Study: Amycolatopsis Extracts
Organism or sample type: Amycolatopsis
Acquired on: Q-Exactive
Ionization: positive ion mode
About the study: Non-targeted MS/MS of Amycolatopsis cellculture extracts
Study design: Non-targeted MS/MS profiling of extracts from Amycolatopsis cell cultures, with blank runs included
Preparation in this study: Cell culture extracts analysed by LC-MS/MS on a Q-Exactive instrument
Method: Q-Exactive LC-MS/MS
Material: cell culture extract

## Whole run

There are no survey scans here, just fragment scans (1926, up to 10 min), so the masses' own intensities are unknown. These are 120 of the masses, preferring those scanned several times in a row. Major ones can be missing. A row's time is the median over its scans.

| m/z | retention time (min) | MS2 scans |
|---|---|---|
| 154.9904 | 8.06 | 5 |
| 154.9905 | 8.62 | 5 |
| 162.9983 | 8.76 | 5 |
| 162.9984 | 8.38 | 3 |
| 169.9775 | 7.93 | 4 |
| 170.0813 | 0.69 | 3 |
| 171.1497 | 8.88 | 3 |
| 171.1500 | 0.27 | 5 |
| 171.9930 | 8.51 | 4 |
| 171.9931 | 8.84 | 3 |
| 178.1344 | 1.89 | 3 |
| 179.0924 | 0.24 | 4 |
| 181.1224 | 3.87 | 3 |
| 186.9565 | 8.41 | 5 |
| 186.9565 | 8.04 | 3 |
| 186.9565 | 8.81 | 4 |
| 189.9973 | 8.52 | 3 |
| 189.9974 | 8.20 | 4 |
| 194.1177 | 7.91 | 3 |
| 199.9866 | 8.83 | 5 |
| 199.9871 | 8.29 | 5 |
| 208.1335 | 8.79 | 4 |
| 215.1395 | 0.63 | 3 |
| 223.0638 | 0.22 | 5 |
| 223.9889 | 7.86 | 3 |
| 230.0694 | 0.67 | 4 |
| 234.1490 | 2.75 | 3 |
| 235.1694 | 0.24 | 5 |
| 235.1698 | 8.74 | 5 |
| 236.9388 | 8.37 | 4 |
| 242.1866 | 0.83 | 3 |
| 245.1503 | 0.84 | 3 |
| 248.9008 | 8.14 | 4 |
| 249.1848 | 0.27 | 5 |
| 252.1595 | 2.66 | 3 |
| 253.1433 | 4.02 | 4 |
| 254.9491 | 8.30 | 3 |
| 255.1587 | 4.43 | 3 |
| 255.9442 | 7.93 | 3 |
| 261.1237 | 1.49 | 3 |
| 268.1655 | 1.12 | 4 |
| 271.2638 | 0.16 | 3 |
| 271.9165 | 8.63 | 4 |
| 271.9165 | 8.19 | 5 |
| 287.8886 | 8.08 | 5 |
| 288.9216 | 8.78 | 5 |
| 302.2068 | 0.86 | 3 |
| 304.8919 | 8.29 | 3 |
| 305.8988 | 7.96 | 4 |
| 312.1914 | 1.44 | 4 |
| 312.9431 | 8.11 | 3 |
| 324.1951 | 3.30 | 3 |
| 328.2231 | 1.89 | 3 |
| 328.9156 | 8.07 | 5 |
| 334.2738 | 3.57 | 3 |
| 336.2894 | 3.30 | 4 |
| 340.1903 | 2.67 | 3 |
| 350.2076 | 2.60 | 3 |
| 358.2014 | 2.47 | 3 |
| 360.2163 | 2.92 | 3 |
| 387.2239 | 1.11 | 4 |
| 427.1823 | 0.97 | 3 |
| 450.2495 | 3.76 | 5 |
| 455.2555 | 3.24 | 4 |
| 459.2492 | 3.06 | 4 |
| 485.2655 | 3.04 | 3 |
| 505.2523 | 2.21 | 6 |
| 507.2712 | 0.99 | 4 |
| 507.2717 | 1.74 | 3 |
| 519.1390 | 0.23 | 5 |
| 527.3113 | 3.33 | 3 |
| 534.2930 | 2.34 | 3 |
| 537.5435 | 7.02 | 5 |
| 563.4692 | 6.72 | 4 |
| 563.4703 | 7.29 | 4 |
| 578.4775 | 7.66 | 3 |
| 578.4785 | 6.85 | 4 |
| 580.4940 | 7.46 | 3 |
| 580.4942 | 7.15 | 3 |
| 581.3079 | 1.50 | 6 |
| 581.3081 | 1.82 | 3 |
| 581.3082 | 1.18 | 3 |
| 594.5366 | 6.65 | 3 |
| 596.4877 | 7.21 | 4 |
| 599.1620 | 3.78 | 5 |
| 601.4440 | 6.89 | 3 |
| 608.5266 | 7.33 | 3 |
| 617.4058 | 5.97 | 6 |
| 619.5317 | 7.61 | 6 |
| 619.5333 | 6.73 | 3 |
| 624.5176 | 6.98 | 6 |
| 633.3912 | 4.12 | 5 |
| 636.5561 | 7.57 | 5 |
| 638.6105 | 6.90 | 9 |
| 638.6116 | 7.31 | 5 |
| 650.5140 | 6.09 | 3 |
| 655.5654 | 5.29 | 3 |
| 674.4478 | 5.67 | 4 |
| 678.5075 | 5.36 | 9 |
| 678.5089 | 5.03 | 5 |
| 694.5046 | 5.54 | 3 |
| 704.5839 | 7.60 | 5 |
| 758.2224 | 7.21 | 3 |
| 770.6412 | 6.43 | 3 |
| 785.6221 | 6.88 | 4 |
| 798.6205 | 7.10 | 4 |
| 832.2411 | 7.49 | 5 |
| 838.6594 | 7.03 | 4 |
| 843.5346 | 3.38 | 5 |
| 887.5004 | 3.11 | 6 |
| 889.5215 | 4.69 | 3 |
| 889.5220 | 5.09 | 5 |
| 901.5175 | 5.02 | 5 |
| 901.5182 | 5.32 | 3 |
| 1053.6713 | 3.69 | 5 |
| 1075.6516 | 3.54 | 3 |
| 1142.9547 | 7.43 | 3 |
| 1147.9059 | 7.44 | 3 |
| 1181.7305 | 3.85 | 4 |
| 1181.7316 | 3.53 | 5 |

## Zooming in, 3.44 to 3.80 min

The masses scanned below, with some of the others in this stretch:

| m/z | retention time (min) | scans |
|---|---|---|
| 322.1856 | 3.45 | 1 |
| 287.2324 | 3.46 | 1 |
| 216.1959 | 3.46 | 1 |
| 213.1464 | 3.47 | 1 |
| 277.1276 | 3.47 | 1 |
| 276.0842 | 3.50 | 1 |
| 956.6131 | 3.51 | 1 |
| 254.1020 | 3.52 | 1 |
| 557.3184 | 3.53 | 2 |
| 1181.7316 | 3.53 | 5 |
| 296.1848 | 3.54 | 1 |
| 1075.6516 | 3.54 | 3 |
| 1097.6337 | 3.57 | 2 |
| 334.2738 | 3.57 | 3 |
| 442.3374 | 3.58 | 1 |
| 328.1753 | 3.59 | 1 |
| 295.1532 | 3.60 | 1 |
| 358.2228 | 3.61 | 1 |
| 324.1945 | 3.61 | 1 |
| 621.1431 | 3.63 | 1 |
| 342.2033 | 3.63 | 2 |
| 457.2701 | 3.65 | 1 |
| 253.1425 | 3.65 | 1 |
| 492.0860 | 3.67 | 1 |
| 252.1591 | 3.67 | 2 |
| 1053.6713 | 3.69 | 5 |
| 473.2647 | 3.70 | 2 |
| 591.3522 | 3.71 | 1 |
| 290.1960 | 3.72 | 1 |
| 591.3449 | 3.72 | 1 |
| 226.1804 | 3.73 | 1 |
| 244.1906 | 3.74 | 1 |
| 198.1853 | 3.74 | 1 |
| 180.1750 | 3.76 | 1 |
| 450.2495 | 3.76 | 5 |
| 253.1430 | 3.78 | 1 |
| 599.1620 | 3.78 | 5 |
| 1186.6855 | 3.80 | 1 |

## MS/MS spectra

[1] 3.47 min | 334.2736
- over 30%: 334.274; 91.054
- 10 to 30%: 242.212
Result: The ion is C21H36NO2+.

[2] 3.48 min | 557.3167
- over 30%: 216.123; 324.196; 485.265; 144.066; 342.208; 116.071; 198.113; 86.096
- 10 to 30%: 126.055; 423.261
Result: Small ions: 144.066 C6H10NO3+, 116.071 C5H10NO2+, 86.096 C5H12N+. Commonly read as 86.096 (leucine or isoleucine immonium), though other structures fit.

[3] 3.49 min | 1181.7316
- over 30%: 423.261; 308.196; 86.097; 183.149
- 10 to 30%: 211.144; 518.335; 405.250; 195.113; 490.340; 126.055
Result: Small ions: 86.097 C5H12N+. Commonly read as 86.097 (leucine or isoleucine immonium), though other structures fit.

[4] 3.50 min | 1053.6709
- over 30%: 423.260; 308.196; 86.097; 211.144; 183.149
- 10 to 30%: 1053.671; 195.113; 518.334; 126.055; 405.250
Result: Small ions: 86.097 C5H12N+. Commonly read as 86.097 (leucine or isoleucine immonium), though other structures fit.

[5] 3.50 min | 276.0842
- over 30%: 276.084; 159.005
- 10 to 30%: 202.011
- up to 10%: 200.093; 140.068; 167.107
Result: Fragments: 202.011 C8H5NNaO4+, 167.107 C10H15O2+, 159.005 C7H4NaO3+, 140.068 C5H11NNaO2+. Ion C12H15NNaO5+, likely [M+Na]+ of C12H15NO5; structure open.
Structure candidates for C12H15NO5 [M+Na]+, most likely first: 13% 2-[(2,4-dihydroxybenzoyl)amino]-3-methylbutanoic acid, CC(C)C(NC(=O)c1ccc(O)cc1O)C(=O)O | 87% something else

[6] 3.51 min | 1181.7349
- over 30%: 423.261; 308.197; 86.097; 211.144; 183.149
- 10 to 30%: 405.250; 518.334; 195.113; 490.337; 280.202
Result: Small ions: 86.097 C5H12N+. Commonly read as 86.097 (leucine or isoleucine immonium), though other structures fit.

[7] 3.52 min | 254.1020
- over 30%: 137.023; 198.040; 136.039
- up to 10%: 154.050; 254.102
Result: Comes out with scan 5, and the two masses fit one molecule, C12H15NO5, as [M+Na]+ there and [M+H]+ here. So this ion is probably C12H16NO5+.

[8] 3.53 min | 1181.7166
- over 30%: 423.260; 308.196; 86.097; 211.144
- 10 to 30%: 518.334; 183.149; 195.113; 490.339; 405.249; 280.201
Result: Small ions: 86.097 C5H12N+. Commonly read as 86.097 (leucine or isoleucine immonium), though other structures fit.

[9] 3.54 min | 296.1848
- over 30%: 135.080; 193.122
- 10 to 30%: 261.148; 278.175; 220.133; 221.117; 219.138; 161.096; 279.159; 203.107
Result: The ion is C16H26NO4+.

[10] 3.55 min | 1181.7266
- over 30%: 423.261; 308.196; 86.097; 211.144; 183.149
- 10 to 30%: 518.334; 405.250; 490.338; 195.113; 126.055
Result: Small ions: 126.055 C6H8NO2+, 86.097 C5H12N+. Commonly read as 86.097 (leucine or isoleucine immonium), though other structures fit.

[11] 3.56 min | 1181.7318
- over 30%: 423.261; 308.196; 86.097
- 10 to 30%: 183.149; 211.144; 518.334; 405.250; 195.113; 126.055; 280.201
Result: Small ions: 86.097 C5H12N+. Commonly read as 86.097 (leucine or isoleucine immonium), though other structures fit.

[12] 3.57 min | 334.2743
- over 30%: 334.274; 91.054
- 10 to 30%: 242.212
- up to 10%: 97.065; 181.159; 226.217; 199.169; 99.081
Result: Ion C21H36NO2+, likely [M]+ of C21H36NO2; structure open.
Structure candidates for C21H36NO2 [M]+, most likely first: 23% C[N+](C)(CCCCCCCCCCCC(=O)O)Cc1ccccc1 (in silico) | 77% something else

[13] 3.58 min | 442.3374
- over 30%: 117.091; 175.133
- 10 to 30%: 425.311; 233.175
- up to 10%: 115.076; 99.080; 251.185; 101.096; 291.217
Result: Peaks explained: 425.311 C21H45O8+, 175.133 C9H19O3+, 117.091 C6H13O2+. Likely PPG (7), CC(O)COC(C)COC(C)COC(C)COC(C)COC(C)COC(C)CO (C21H44O8, [M+NH4]+).
Structure candidates for C21H44O8 [M+NH4]+, most likely first: 76% PPG (7), CC(O)COC(C)COC(C)COC(C)COC(C)COC(C)COC(C)CO | 4% CC(O)COCC(C)OCC(C)OCC(C)OCC(C)OCC(C)OCC(C)O | 20% something else

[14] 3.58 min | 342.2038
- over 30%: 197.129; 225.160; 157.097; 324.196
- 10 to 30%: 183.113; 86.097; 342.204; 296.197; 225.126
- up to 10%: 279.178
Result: Assigned ions: 296.197 C15H26N3O3+, 225.160 C12H21N2O2+, 197.129 C10H17N2O2+, 183.113 C9H15N2O2+, 157.097 C7H13N2O2+, 86.097 C5H12N+. The ion is C16H28N3O5+.

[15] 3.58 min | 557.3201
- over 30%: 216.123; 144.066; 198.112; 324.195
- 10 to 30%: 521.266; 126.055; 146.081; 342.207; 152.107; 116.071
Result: Small ions: 146.081 C6H12NO3+, 144.066 C6H10NO3+, 116.071 C5H10NO2+.

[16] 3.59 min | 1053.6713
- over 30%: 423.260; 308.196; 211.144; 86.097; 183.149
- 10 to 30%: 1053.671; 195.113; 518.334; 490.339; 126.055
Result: Small ions: 86.097 C5H12N+. Commonly read as 86.097 (leucine or isoleucine immonium), though other structures fit.

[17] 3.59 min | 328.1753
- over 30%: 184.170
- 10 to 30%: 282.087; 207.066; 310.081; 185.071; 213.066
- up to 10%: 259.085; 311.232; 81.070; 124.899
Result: Best ion formula, uncertain: C16H26NO6+.

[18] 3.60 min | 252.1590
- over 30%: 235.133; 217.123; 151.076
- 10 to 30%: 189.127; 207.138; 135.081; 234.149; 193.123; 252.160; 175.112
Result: The ion is C14H22NO3+.

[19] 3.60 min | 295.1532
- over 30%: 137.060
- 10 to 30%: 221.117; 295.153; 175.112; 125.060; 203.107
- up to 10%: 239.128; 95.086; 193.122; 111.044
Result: Formula candidates: C16H23O5+ 0.45. Small ions: 95.086 C7H11+.

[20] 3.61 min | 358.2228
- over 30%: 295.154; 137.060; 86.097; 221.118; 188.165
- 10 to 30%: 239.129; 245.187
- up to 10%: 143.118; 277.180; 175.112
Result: Small ions: 86.097 C5H12N+. Commonly read as 86.097 (leucine or isoleucine immonium), though other structures fit.

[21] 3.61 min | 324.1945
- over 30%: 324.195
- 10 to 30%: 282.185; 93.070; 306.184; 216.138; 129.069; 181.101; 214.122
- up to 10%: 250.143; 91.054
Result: The ion is C21H26NO2+. May be an in-source fragment.

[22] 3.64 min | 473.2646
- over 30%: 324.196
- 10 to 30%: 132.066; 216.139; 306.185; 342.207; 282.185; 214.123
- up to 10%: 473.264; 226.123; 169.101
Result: Assigned ions: 324.196 C21H26NO2+, 132.066 C5H10NO3+. [M+H]+ of C26H36N2O6; a weak lead is Macrotermycin A, CC1C=CC=CC=CC=CC=CC(OC2OCC(O)C(O)C2N)C(C)(O)C=CC=CC(=O)NC1 or something close to it.
Structure candidates for C26H36N2O6 [M+H]+, most likely first: 10% Macrotermycin A, CC1C=CC=CC=CC=CC=CC(OC2OCC(O)C(O)C2N)C(C)(O)C=CC=CC(=O)NC1 | 8% Macrotermycin B, CC1C=CC=CC2C=CC3C=CC(OC4OCC(O)C(O)C4N)C4(C)OC(CC(=O)NC1)C2C34 | 82% something else

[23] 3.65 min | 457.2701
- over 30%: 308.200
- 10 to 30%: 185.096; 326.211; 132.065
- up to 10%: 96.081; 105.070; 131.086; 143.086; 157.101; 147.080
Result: Best ion formula, uncertain: C26H37N2O5+.

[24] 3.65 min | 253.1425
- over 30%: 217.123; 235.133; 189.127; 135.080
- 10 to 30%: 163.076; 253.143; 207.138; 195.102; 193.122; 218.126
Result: Fragments: 235.133 C14H19O3+, 217.123 C14H17O2+. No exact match. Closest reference: 14-Hydroxy-Parthenolide, C=C1C(=O)OC2C1CCC(CO)=CCCC1(C)OC21 ([M+H]+ 265.1434), shifted by -12.0000 (-C). Formula C14H20O4, [M+H]+. The link is tentative.

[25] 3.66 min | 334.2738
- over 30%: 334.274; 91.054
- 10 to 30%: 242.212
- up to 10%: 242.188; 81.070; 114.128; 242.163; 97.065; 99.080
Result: Ion C21H36NO2+, likely [M]+ of C21H36NO2; structure open.
Structure candidates for C21H36NO2 [M]+, most likely first: 23% C[N+](C)(CCCCCCCCCCCC(=O)O)Cc1ccccc1 (in silico) | 77% something else

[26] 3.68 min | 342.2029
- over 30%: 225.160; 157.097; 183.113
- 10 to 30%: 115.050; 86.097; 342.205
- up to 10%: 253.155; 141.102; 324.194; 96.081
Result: The ion is C16H28N3O5+.

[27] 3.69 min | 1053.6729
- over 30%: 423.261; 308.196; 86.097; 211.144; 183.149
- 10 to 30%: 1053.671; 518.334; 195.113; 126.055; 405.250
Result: Small ions: 86.097 C5H12N+. Commonly read as 86.097 (leucine or isoleucine immonium), though other structures fit.

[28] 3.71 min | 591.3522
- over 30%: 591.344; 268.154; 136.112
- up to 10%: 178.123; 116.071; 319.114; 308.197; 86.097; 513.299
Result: Small ions: 136.112 C9H14N+, 116.071 C5H10NO2+.

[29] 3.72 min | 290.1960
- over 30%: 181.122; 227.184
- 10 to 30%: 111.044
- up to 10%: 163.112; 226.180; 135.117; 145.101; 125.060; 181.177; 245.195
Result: Ion C14H28NO5+, likely [M+NH4]+ of C14H24O5; structure open.

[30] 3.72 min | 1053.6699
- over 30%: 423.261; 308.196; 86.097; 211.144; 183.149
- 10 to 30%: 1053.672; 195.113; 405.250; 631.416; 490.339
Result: Small ions: 86.097 C5H12N+. Commonly read as 86.097 (leucine or isoleucine immonium), though other structures fit.

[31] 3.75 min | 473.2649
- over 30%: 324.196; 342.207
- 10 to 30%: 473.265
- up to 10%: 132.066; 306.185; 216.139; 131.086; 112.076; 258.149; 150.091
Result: Fragment formulas: 342.207 C21H28NO3+, 324.196 C21H26NO2+, 306.185 C21H24NO+, 132.066 C5H10NO3+. [M+H]+ of C26H36N2O6; a weak lead is Macrotermycin A, CC1C=CC=CC=CC=CC=CC(OC2OCC(O)C(O)C2N)C(C)(O)C=CC=CC(=O)NC1 or something close to it.
Structure candidates for C26H36N2O6 [M+H]+, most likely first: 10% Macrotermycin A, CC1C=CC=CC=CC=CC=CC(OC2OCC(O)C(O)C2N)C(C)(O)C=CC=CC(=O)NC1 | 8% Macrotermycin B, CC1C=CC=CC2C=CC3C=CC(OC4OCC(O)C(O)C4N)C4(C)OC(CC(=O)NC1)C2C34 | 82% something else

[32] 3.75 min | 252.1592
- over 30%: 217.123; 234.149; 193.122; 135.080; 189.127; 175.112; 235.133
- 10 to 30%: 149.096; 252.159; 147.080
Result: Assigned ions: 234.149 C14H20NO2+, 217.123 C14H17O2+. The ion is C14H22NO3+.

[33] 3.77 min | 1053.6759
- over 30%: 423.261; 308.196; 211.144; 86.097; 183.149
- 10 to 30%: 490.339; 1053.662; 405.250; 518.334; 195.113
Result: Small ions: 86.097 C5H12N+. Commonly read as 86.097 (leucine or isoleucine immonium), though other structures fit.

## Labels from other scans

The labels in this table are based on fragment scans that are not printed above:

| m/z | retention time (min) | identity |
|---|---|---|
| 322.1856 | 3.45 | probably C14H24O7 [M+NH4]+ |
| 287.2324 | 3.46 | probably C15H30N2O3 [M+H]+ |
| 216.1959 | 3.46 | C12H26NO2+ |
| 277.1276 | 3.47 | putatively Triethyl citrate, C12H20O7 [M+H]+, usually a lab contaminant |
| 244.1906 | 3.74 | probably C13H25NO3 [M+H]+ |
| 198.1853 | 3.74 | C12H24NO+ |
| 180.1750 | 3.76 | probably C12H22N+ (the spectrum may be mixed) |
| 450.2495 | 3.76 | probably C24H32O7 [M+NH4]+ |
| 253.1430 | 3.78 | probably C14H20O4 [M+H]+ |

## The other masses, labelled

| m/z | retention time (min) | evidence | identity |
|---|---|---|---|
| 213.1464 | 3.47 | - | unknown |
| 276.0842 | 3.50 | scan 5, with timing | probably [M+Na]+ of the molecule that gives 254.1020 (C12H15NO5) |
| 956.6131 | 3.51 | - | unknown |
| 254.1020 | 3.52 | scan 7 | probably C12H15NO5 [M+H]+ |
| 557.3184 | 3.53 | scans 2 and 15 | unknown |
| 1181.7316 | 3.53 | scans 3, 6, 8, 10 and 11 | unknown |
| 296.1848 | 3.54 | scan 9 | C16H26NO4+ |
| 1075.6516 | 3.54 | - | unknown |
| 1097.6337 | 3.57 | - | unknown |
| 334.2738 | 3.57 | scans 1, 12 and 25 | probably C21H36NO2 [M]+ |
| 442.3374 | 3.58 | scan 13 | likely PPG (7), C21H44O8 [M+NH4]+, usually a lab contaminant |
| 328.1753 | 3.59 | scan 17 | tentatively C16H26NO6+ |
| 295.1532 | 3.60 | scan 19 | unknown |
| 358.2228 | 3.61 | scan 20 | unknown |
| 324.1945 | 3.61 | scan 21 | probably C21H26NO2+ |
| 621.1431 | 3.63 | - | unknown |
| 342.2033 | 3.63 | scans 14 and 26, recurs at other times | C16H28N3O5+ (perhaps background, or a peak's tail) |
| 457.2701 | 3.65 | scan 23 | tentatively C26H37N2O5+ |
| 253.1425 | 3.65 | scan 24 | probably C14H20O4 [M+H]+ |
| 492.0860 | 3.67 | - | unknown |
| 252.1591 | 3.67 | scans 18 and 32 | C14H22NO3+ |
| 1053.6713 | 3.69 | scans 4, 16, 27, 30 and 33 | unknown |
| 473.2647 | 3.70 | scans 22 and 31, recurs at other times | tentatively Macrotermycin A or an isomer, C26H36N2O6 [M+H]+ (perhaps background, or a peak's tail) |
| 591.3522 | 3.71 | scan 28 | unknown |
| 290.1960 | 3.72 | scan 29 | probably C14H24O5 [M+NH4]+ |
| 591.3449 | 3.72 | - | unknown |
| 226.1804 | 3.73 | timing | probably [M+H-H2O]+ of the molecule that gives 244.1906 (C13H25NO3) |
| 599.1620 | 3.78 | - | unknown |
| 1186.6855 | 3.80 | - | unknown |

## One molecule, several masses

- At 3.52 min, 2 masses probably come from one molecule, C12H15NO5: 254.1020 [M+H]+ and 276.0842 [M+Na]+.
- At 3.74 min, 2 masses probably come from one molecule, C13H25NO3: 244.1906 [M+H]+ and 226.1804 [M+H-H2O]+.